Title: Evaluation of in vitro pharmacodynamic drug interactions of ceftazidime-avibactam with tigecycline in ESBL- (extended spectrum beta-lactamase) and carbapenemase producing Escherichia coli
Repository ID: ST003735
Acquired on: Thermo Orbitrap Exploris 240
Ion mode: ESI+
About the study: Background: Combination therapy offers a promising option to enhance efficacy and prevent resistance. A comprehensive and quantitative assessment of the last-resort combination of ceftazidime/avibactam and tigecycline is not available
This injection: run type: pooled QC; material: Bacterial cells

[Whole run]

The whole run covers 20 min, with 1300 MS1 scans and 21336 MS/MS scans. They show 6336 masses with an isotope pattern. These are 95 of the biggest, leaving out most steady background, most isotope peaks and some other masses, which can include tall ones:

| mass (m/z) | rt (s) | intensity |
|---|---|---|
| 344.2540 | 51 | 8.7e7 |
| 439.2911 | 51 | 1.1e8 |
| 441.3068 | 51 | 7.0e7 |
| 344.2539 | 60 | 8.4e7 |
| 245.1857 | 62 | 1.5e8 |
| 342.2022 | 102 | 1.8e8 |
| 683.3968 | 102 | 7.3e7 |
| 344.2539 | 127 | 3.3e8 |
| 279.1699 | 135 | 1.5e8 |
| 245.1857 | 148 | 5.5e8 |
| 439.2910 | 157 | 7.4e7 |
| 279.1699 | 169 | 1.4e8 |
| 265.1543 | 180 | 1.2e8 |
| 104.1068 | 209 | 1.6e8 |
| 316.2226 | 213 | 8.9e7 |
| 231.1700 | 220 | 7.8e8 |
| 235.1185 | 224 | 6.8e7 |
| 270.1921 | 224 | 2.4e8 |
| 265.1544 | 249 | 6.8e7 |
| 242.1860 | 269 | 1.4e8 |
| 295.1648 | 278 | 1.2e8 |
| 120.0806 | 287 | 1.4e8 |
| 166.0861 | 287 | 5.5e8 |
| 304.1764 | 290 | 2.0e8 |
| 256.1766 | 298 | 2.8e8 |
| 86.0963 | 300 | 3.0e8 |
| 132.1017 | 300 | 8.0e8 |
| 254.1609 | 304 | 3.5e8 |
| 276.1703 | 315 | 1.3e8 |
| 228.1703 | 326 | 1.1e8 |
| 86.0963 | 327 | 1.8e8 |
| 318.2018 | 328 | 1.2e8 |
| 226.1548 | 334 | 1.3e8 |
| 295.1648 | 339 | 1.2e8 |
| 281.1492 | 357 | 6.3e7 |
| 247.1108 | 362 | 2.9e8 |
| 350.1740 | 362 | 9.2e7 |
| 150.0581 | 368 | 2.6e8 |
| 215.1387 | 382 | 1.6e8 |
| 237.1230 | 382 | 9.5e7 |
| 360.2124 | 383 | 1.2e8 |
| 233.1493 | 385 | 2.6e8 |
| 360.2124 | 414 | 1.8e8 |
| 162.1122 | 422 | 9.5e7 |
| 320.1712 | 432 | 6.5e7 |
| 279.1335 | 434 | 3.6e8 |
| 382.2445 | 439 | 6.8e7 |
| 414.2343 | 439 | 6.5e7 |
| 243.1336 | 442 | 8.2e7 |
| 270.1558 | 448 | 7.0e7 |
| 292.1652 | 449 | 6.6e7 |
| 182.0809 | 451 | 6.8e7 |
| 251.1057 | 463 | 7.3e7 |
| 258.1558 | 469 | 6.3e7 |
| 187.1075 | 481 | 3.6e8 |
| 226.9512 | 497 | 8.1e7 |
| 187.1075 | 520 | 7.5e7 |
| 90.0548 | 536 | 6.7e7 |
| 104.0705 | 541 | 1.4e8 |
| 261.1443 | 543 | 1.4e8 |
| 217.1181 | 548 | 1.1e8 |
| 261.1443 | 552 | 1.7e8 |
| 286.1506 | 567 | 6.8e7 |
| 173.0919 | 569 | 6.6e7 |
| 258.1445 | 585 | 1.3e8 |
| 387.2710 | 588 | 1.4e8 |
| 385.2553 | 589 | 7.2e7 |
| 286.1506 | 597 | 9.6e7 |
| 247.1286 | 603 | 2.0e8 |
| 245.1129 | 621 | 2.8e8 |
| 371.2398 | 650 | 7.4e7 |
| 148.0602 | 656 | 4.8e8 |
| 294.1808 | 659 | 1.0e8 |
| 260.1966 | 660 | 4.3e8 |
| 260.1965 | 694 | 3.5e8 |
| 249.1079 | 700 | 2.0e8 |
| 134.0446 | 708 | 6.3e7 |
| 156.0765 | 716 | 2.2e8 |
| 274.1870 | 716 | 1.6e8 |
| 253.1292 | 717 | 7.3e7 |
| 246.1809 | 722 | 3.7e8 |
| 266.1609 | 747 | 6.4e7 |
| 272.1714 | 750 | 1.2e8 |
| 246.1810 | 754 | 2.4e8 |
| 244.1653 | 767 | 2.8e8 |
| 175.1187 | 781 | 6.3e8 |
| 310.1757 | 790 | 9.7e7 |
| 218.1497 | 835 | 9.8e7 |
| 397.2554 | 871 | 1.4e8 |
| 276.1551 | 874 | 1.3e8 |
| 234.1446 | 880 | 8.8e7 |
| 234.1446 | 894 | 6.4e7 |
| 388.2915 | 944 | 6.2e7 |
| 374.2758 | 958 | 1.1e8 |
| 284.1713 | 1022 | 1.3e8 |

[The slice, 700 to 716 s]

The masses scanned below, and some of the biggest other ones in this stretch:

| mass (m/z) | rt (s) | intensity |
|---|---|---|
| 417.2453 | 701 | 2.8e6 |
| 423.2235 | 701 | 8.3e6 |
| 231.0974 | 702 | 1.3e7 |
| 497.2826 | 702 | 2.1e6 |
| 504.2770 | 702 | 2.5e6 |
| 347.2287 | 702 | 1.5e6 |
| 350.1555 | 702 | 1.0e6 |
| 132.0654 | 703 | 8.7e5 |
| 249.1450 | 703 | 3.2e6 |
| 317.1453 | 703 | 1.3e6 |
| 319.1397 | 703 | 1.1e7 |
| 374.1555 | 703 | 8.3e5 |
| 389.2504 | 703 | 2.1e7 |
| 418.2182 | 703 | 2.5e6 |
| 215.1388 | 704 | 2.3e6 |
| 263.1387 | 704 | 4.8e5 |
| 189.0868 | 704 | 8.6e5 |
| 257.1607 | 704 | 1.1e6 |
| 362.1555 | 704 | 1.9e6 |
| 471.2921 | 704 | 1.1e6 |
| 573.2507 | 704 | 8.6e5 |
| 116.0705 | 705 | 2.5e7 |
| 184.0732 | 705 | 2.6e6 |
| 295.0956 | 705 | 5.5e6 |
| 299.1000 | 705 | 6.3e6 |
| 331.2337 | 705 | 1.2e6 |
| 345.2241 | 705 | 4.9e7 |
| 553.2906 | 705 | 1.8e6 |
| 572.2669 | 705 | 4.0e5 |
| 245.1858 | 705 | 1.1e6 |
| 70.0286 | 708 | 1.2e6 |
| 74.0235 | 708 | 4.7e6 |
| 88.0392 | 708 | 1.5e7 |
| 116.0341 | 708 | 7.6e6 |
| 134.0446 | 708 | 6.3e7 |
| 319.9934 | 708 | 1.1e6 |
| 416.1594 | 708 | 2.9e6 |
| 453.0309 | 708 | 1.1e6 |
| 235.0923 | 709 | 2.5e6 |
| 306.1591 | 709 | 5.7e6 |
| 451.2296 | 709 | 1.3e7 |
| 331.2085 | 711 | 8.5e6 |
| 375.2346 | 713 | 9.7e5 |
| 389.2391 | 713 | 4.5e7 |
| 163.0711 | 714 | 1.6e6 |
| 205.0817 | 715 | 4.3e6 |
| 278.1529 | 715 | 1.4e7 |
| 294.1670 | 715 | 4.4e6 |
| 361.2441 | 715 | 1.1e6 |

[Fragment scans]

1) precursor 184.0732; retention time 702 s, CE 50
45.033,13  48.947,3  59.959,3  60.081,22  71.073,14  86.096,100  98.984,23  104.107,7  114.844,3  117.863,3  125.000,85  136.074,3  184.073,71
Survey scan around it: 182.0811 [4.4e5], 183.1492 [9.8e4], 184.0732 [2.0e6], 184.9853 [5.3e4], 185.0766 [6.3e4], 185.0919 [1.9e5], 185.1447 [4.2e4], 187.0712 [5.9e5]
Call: The ion is C5H15NO4P+.
Assigned peaks:
45.033 = C2H5O+
60.081 = C3H10N+
86.096 = C5H12N+ loss of H3PO4
98.984 = H4O4P+ loss of C5H11N
104.107 = C5H14NO+ loss of HPO3
125.000 = C2H6O4P+ loss of C3H9N
184.073 = precursor

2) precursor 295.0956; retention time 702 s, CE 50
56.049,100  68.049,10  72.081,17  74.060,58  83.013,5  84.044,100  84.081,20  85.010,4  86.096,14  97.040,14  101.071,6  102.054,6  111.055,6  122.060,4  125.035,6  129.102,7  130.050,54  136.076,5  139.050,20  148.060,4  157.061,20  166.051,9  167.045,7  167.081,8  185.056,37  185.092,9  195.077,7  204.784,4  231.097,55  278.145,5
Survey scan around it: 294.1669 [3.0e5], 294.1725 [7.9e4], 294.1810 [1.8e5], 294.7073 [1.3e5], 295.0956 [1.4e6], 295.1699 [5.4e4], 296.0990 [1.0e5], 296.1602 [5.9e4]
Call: Ion C10H19N2O6S+, likely [M+H]+ of C10H18N2O6S; structure open. Likely class: Carboxylic acids and derivatives.
Assigned peaks:
56.049 = C3H6N+
68.049 = C4H6N+
72.081 = C4H10N+
74.060 = C3H8NO+
83.013 = C4H3O2+
84.044 = C4H6NO+
84.081 = C5H10N+
85.010 = C4H5S+
86.096 = C5H12N+
97.040 = C4H5N2O+
101.071 = C4H9N2O+
102.054 = C4H8NO2+
111.055 = C5H7N2O+
122.060 = C7H8NO+
125.035 = C5H5N2O2+
129.102 = C6H13N2O+
130.050 = C5H8NO3+
136.076 = C8H10NO+
139.050 = C6H7N2O2+
148.060 = C5H10NO4+
157.061 = C6H9N2O3+
166.051 = C8H8NO3+
167.045 = C7H7N2O3+
167.081 = C8H11N2O2+
185.056 = C7H9N2O4+
185.092 = C8H13N2O3+
231.097 = C9H15N2O5+ loss of CH4OS
Possible structures for C10H18N2O6S [M+H]+ (probability):
C[S+]([O-])CCC(NC(=O)C(N)CCC(=O)O)C(=O)O (10%)
CS(=O)CCC(N)C(=O)NC(CCC(=O)O)C(=O)O (in silico) (5%)
other (85%)

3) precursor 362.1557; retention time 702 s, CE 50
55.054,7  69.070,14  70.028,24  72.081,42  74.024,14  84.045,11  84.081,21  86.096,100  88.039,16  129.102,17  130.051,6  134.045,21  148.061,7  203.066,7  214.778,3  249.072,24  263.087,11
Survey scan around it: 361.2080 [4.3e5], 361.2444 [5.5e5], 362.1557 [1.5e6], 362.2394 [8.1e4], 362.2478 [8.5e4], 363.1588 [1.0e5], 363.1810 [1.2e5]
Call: Ion C14H24N3O8+, likely [M+H]+ of C14H23N3O8; structure open.
Assigned peaks:
55.054 = C4H7+
69.070 = C5H9+
70.028 = C3H4NO+
72.081 = C4H10N+
74.024 = C2H4NO2+
84.045 = C4H6NO+
84.081 = C5H10N+
86.096 = C5H12N+
88.039 = C3H6NO2+
129.102 = C6H13N2O+
130.051 = C5H8NO3+
134.045 = C4H8NO4+
148.061 = C5H10NO4+
203.066 = C7H11N2O5+
249.072 = C8H13N2O7+
263.087 = C9H15N2O7+ loss of C5H9NO
Possible structures for C14H23N3O8 [M+H]+ (probability):
Ile-Asp-Asp, CCC(C)C(N)C(=O)NC(CC(=O)O)C(=O)NC(CC(=O)O)C(=O)O (7%)
Leu-Asp-Asp, CC(C)CC(N)C(=O)NC(CC(=O)O)C(=O)NC(CC(=O)O)C(=O)O (5%)
other (88%)

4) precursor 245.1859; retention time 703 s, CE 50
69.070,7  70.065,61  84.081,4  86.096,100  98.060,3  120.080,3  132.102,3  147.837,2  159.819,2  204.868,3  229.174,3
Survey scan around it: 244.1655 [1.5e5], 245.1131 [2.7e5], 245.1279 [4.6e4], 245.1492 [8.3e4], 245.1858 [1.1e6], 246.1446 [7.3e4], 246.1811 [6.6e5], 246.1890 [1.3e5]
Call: [M+H]+ of C12H24N2O3; a weak lead is H-Leu-Ile-OH, CCC(C)C(NC(=O)C(N)CC(C)C)C(=O)O or something close to it. Likely class: Carboxylic acids and derivatives.
Assigned peaks:
69.070 = C5H9+
70.065 = C4H8N+
86.096 = C5H12N+

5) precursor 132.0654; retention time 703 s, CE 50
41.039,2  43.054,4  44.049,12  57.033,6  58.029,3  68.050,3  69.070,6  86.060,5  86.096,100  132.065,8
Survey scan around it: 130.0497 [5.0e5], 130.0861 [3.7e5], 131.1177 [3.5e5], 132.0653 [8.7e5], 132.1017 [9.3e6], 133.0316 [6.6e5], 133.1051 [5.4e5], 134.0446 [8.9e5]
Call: The ion is C5H10NO3+. Much of the strong signal is not assigned to this ion. The spectrum may be mixed.

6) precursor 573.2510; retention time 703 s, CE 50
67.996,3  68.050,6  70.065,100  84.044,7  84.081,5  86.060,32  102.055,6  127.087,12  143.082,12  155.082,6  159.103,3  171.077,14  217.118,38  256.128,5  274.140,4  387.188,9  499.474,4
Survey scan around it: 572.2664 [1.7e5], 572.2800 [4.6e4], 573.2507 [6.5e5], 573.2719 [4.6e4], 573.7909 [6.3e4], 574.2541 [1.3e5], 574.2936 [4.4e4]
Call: Ion C23H37N6O11+, likely [M+H]+ of C23H36N6O11; structure open.
Assigned peaks:
68.050 = C4H6N+
70.065 = C4H8N+
84.044 = C4H6NO+
84.081 = C5H10N+
86.060 = C4H8NO+
102.055 = C4H8NO2+
127.087 = C6H11N2O+
143.082 = C6H11N2O2+
155.082 = C7H11N2O2+
171.077 = C7H11N2O3+
217.118 = C9H17N2O4+
256.128 = C11H18N3O4+
274.140 = C11H20N3O5+
387.188 = C16H27N4O7+

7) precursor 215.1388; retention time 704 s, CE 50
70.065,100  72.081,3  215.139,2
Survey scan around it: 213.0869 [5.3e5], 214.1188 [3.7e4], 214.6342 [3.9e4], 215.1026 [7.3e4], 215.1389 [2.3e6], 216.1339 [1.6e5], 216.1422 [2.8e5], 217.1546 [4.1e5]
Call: [M+H]+ of C10H18N2O3; probably H-Pro-Val-OH, CC(C)C(NC(=O)C1CCCN1)C(=O)O or a near isomer. Likely class: Carboxylic acids and derivatives.
Assigned peaks:
70.065 = C4H8N+
215.139 = precursor

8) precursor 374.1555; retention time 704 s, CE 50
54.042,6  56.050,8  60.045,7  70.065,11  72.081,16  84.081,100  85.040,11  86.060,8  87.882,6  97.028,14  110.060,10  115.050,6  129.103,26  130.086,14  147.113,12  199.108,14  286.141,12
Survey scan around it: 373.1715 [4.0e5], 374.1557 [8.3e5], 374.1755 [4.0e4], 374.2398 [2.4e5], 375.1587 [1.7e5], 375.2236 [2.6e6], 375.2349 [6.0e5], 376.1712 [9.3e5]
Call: Tentative composition C15H24N3O8+.
Assigned peaks:
56.050 = C3H6N+
60.045 = C2H6NO+
70.065 = C4H8N+
72.081 = C4H10N+
84.081 = C5H10N+
85.040 = C3H5N2O+
86.060 = C4H8NO+
97.028 = C5H5O2+
110.060 = C6H8NO+
115.050 = C4H7N2O2+
129.103 = C6H13N2O+
130.086 = C6H12NO2+
147.113 = C6H15N2O2+
199.108 = C9H15N2O3+
286.141 = C14H22O6+•

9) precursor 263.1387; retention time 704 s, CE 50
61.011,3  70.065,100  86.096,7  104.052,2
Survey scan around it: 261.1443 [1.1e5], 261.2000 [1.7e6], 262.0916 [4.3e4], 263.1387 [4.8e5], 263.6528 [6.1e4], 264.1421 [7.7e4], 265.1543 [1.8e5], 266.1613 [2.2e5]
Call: Ion C14H19N2O3+, likely [M+H]+ of C14H18N2O3; structure open. A better scan would help confirm this.
Assigned peaks:
70.065 = C4H8N+
86.096 = C5H12N+

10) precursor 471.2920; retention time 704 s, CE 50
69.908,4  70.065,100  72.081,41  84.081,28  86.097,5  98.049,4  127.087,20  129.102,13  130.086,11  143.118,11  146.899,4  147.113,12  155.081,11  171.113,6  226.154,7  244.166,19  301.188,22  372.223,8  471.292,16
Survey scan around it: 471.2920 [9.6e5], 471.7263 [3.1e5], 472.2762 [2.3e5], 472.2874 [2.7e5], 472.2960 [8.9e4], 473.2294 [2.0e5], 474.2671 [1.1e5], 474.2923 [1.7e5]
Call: Ion C21H39N6O6+, likely [M+H]+ of C21H38N6O6; structure open. Likely class: Polypeptides.
Assigned peaks:
70.065 = C4H8N+
72.081 = C4H10N+
84.081 = C5H10N+
86.097 = C5H12N+
127.087 = C6H11N2O+
129.102 = C6H13N2O+
130.086 = C6H12NO2+
143.118 = C7H15N2O+
147.113 = C6H15N2O2+
155.081 = C7H11N2O2+
171.113 = C8H15N2O2+
226.154 = C11H20N3O2+
244.166 = C11H22N3O3+
372.223 = C16H30N5O5+ loss of C5H9NO
471.292 = precursor
Possible structures for C21H38N6O6 [M+H]+ (probability):
CC(NC(=O)C(N)C(C)C)C(=O)NCC(=O)N1CCCC1C(=O)NC(CCCCN)C(=O)O (in silico) (20%)
other (80%)

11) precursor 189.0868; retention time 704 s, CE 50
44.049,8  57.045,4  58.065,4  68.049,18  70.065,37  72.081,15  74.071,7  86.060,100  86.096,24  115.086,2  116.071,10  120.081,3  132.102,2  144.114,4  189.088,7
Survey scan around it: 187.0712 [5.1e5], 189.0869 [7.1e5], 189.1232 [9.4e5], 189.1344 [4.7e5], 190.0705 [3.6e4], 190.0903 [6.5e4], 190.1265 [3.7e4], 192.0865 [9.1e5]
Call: The ion is C7H13N2O4+. Likely class: Carboxylic acids and derivatives. Possibly formed in the source.
Assigned peaks:
44.049 = C2H6N+
58.065 = C3H8N+
68.049 = C4H6N+
70.065 = C4H8N+
72.081 = C4H10N+
86.060 = C4H8NO+
86.096 = C5H12N+
116.071 = C5H10NO2+ loss of C2H3NO2
189.088 = precursor

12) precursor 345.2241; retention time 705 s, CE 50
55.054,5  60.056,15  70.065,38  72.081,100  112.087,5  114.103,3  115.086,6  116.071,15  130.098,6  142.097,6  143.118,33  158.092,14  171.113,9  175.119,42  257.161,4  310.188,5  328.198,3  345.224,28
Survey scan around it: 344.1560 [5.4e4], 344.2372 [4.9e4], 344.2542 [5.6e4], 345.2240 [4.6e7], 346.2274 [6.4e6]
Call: Ion C14H29N6O4+, likely [M+H]+ of C14H28N6O4; structure open. Likely class: Polypeptides.
Assigned peaks:
55.054 = C4H7+
70.065 = C4H8N+
72.081 = C4H10N+
112.087 = C5H10N3+
115.086 = C5H11N2O+
116.071 = C5H10NO2+
130.098 = C5H12N3O+
142.097 = C6H12N3O+
143.118 = C7H15N2O+
158.092 = C6H12N3O2+
171.113 = C8H15N2O2+
175.119 = C6H15N4O2+
257.161 = C11H21N4O3+ loss of C3H8N2O
310.188 = C14H24N5O3+ loss of H2O + NH3
345.224 = precursor
Possible structures for C14H28N6O4 [M+H]+ (probability):
alanylvalylarginine, CC(N)C(=O)NC(C(=O)NC(CCCN=C(N)N)C(=O)O)C(C)C (38%)
other (62%)

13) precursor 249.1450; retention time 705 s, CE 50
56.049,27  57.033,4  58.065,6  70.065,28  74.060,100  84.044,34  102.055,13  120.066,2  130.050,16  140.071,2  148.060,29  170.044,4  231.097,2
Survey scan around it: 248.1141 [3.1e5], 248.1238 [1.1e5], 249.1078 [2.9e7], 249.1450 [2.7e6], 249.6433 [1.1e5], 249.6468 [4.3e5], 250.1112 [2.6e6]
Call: Tentative composition C10H21N2O5+. The spectrum may be mixed.
Assigned peaks:
56.049 = C3H6N+
57.033 = C3H5O+
58.065 = C3H8N+
70.065 = C4H8N+
74.060 = C3H8NO+
84.044 = C4H6NO+
102.055 = C4H8NO2+
130.050 = C5H8NO3+
148.060 = C5H10NO4+

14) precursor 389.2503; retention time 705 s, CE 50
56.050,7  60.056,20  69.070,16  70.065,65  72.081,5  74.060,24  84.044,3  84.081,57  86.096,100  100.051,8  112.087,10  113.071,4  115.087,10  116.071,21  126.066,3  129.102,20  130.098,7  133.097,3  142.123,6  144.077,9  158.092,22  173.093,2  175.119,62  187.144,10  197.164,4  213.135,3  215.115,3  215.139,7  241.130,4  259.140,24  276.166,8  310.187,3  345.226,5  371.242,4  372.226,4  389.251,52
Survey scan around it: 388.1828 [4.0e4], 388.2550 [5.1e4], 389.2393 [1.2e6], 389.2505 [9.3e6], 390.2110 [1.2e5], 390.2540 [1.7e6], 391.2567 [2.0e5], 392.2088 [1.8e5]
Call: [M+H]+ of C16H32N6O5; a weak lead is Ile-Thr-Arg, CCC(C)C(N)C(=O)NC(C(=O)NC(CCCN=C(N)N)C(=O)O)C(C)O or something close to it. Likely class: Polypeptides.
Assigned peaks:
56.050 = C3H6N+
69.070 = C5H9+
70.065 = C4H8N+
72.081 = C4H10N+
74.060 = C3H8NO+
84.081 = C5H10N+
86.096 = C5H12N+
100.051 = C3H6N3O+
112.087 = C5H10N3+
115.087 = C5H11N2O+
116.071 = C5H10NO2+
129.102 = C6H13N2O+
130.098 = C5H12N3O+
142.123 = C8H16NO+
144.077 = C5H10N3O2+
158.092 = C6H12N3O2+
175.119 = C6H15N4O2+
187.144 = C9H19N2O2+
215.139 = C10H19N2O3+
259.140 = C10H19N4O4+
276.166 = C10H22N5O4+
389.251 = precursor
Possible structures for C16H32N6O5 [M+H]+ (probability):
Ile-Thr-Arg, CCC(C)C(N)C(=O)NC(C(=O)NC(CCCN=C(N)N)C(=O)O)C(C)O (33%)
leucylthreonylarginine, CC(C)CC(N)C(=O)NC(C(=O)NC(CCCN=C(N)N)C(=O)O)C(C)O (3%)
other (64%)

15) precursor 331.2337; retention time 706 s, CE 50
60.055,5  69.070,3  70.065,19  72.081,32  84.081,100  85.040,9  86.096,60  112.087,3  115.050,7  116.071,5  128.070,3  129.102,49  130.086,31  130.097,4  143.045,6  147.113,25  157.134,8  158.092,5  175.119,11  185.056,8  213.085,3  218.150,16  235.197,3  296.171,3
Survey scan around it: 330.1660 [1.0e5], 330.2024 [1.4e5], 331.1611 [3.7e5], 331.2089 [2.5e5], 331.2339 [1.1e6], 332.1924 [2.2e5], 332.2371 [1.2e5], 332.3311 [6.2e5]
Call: [M+H]+ of C15H30N4O4; a weak lead is isoleucylalanyllysine, CCC(C)C(N)C(=O)NC(C)C(=O)NC(CCCCN)C(=O)O or something close to it. Likely class: Polypeptides.
Assigned peaks:
70.065 = C4H8N+
72.081 = C4H10N+
84.081 = C5H10N+
85.040 = C3H5N2O+
86.096 = C5H12N+
115.050 = C4H7N2O2+
116.071 = C5H10NO2+
129.102 = C6H13N2O+
130.086 = C6H12NO2+
130.097 = C5H12N3O+
143.045 = C5H7N2O3+
147.113 = C6H15N2O2+
157.134 = C8H17N2O+
158.092 = C6H12N3O2+
175.119 = C6H15N4O2+
218.150 = C9H20N3O3+
Possible structures for C15H30N4O4 [M+H]+ (probability):
isoleucylalanyllysine, CCC(C)C(N)C(=O)NC(C)C(=O)NC(CCCCN)C(=O)O (19%)
other (81%)

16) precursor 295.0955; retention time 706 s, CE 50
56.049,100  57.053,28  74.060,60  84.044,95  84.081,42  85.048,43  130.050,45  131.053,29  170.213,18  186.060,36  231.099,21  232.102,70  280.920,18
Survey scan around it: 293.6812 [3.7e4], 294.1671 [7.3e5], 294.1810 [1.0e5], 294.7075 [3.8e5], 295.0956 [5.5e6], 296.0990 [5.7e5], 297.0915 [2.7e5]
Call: Ion C10H19N2O6S+, likely [M+H]+ of C10H18N2O6S; structure open. Likely class: Carboxylic acids and derivatives. A better scan would help confirm this.
Assigned peaks:
56.049 = C3H6N+
74.060 = C3H8NO+
84.044 = C4H6NO+
84.081 = C5H10N+
130.050 = C5H8NO3+
131.053 = C6H11OS+
Possible structures for C10H18N2O6S [M+H]+ (probability):
C[S+]([O-])CCC(NC(=O)C(N)CCC(=O)O)C(=O)O (9%)
CS(=O)CCC(N)C(=O)NC(CCC(=O)O)C(=O)O (in silico) (4%)
other (87%)

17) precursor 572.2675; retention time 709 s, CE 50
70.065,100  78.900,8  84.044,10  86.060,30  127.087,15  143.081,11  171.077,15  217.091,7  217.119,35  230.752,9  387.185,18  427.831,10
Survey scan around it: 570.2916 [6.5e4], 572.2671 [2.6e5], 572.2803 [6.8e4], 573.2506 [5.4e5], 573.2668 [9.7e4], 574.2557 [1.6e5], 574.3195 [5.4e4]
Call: Small ions: 171.077 C7H11N2O3+, 143.081 C6H11N2O2+, 127.087 C6H11N2O+, 86.060 C4H8NO+, 84.044 C4H6NO+, 70.065 C4H8N+. Possible markers: 70.065 (proline immonium).

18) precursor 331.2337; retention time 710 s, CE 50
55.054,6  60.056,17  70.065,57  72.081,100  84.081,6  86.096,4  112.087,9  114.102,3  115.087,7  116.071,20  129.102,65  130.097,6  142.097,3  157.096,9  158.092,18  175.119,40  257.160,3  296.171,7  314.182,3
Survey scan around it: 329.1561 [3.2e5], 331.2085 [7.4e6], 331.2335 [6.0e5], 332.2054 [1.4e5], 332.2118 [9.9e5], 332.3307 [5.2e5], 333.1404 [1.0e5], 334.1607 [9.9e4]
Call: Ion C15H31N4O4+, likely [M+H]+ of C15H30N4O4; structure open.
Assigned peaks:
55.054 = C4H7+
70.065 = C4H8N+
72.081 = C4H10N+
84.081 = C5H10N+
112.087 = C5H10N3+
115.087 = C5H11N2O+
116.071 = C5H10NO2+
129.102 = C6H13N2O+
130.097 = C5H12N3O+
157.096 = C7H13N2O2+
158.092 = C6H12N3O2+
175.119 = C6H15N4O2+

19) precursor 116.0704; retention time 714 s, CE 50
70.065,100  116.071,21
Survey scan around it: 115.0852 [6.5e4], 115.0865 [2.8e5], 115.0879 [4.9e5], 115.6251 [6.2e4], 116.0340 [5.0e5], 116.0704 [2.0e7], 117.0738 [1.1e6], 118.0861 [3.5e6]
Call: [M+H]+ of C5H9NO2, probably Proline, O=C(O)C1CCCN1. A better scan would help confirm this.
Assigned peaks:
70.065 = C4H8N+ pyrrolinium (proline/pyrrolidine immonium)
116.071 = precursor
Possible structures for C5H9NO2 [M+H]+ (probability):
Proline, O=C(O)C1CCCN1 (73%)
other (27%)

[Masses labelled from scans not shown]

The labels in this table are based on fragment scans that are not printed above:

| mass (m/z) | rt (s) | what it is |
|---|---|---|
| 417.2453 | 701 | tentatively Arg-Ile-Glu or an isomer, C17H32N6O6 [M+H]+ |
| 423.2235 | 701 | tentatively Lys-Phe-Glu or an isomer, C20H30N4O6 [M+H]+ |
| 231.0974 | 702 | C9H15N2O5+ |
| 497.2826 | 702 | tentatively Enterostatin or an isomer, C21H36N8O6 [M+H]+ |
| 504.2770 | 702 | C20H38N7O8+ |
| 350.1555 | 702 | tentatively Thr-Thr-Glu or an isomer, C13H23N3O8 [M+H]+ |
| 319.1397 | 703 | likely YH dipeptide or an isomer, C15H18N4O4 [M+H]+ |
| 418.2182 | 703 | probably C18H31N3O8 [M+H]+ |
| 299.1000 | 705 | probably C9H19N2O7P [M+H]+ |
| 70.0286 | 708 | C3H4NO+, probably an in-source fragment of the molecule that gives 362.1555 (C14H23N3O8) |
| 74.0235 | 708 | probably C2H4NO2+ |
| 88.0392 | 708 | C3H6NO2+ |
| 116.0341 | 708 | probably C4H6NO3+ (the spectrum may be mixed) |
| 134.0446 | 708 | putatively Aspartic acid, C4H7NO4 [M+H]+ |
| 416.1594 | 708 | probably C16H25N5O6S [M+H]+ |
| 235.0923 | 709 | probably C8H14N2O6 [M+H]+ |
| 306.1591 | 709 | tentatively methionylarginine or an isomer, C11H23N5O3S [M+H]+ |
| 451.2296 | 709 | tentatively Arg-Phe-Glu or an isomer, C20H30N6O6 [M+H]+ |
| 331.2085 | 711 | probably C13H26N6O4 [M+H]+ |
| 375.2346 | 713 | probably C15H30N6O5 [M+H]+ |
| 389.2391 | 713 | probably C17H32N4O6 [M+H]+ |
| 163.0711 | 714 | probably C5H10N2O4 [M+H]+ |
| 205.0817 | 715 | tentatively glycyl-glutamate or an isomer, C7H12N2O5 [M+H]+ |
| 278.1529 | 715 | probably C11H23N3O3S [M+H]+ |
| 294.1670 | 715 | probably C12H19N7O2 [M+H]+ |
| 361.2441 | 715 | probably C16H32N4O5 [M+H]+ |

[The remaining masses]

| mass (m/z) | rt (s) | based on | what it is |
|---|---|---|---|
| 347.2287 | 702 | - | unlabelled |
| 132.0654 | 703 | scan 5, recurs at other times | probably C5H10NO3+ (the spectrum may be mixed) (perhaps background, or a peak's tail) |
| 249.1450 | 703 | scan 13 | tentatively C10H21N2O5+ (the spectrum may be mixed) |
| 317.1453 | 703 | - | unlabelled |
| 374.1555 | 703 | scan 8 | tentatively C15H24N3O8+ |
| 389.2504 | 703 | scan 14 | tentatively Ile-Thr-Arg or an isomer, C16H32N6O5 [M+H]+ |
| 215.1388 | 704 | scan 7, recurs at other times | likely H-Pro-Val-OH or an isomer, C10H18N2O3 [M+H]+ (perhaps background, or a peak's tail) |
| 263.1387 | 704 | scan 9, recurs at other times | probably C14H18N2O3 [M+H]+ (perhaps background, or a peak's tail) |
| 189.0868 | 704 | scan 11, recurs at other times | C7H13N2O4+ (perhaps background, or a peak's tail) |
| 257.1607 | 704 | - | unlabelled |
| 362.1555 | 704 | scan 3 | probably C14H23N3O8 [M+H]+ |
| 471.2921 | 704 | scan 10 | probably C21H38N6O6 [M+H]+ |
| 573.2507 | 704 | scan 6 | probably C23H36N6O11 [M+H]+ |
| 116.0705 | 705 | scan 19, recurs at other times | likely Proline, C5H9NO2 [M+H]+ (perhaps background, or a peak's tail) |
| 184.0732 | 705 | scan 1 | C5H15NO4P+ |
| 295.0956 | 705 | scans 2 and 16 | probably C10H18N2O6S [M+H]+ |
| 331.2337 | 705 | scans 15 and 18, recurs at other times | tentatively isoleucylalanyllysine or an isomer, C15H30N4O4 [M+H]+ (perhaps background, or a peak's tail) |
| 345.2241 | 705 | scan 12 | probably C14H28N6O4 [M+H]+ |
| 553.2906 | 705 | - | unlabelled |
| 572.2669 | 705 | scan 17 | unlabelled |
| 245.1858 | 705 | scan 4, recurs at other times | tentatively H-Leu-Ile-OH or an isomer, C12H24N2O3 [M+H]+ (perhaps background, or a peak's tail) |
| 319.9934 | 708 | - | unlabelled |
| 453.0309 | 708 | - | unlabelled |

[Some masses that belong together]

- At 704 s, 2 masses probably come from one molecule, C14H23N3O8: 362.1555 [M+H]+ and 70.0286 fragment.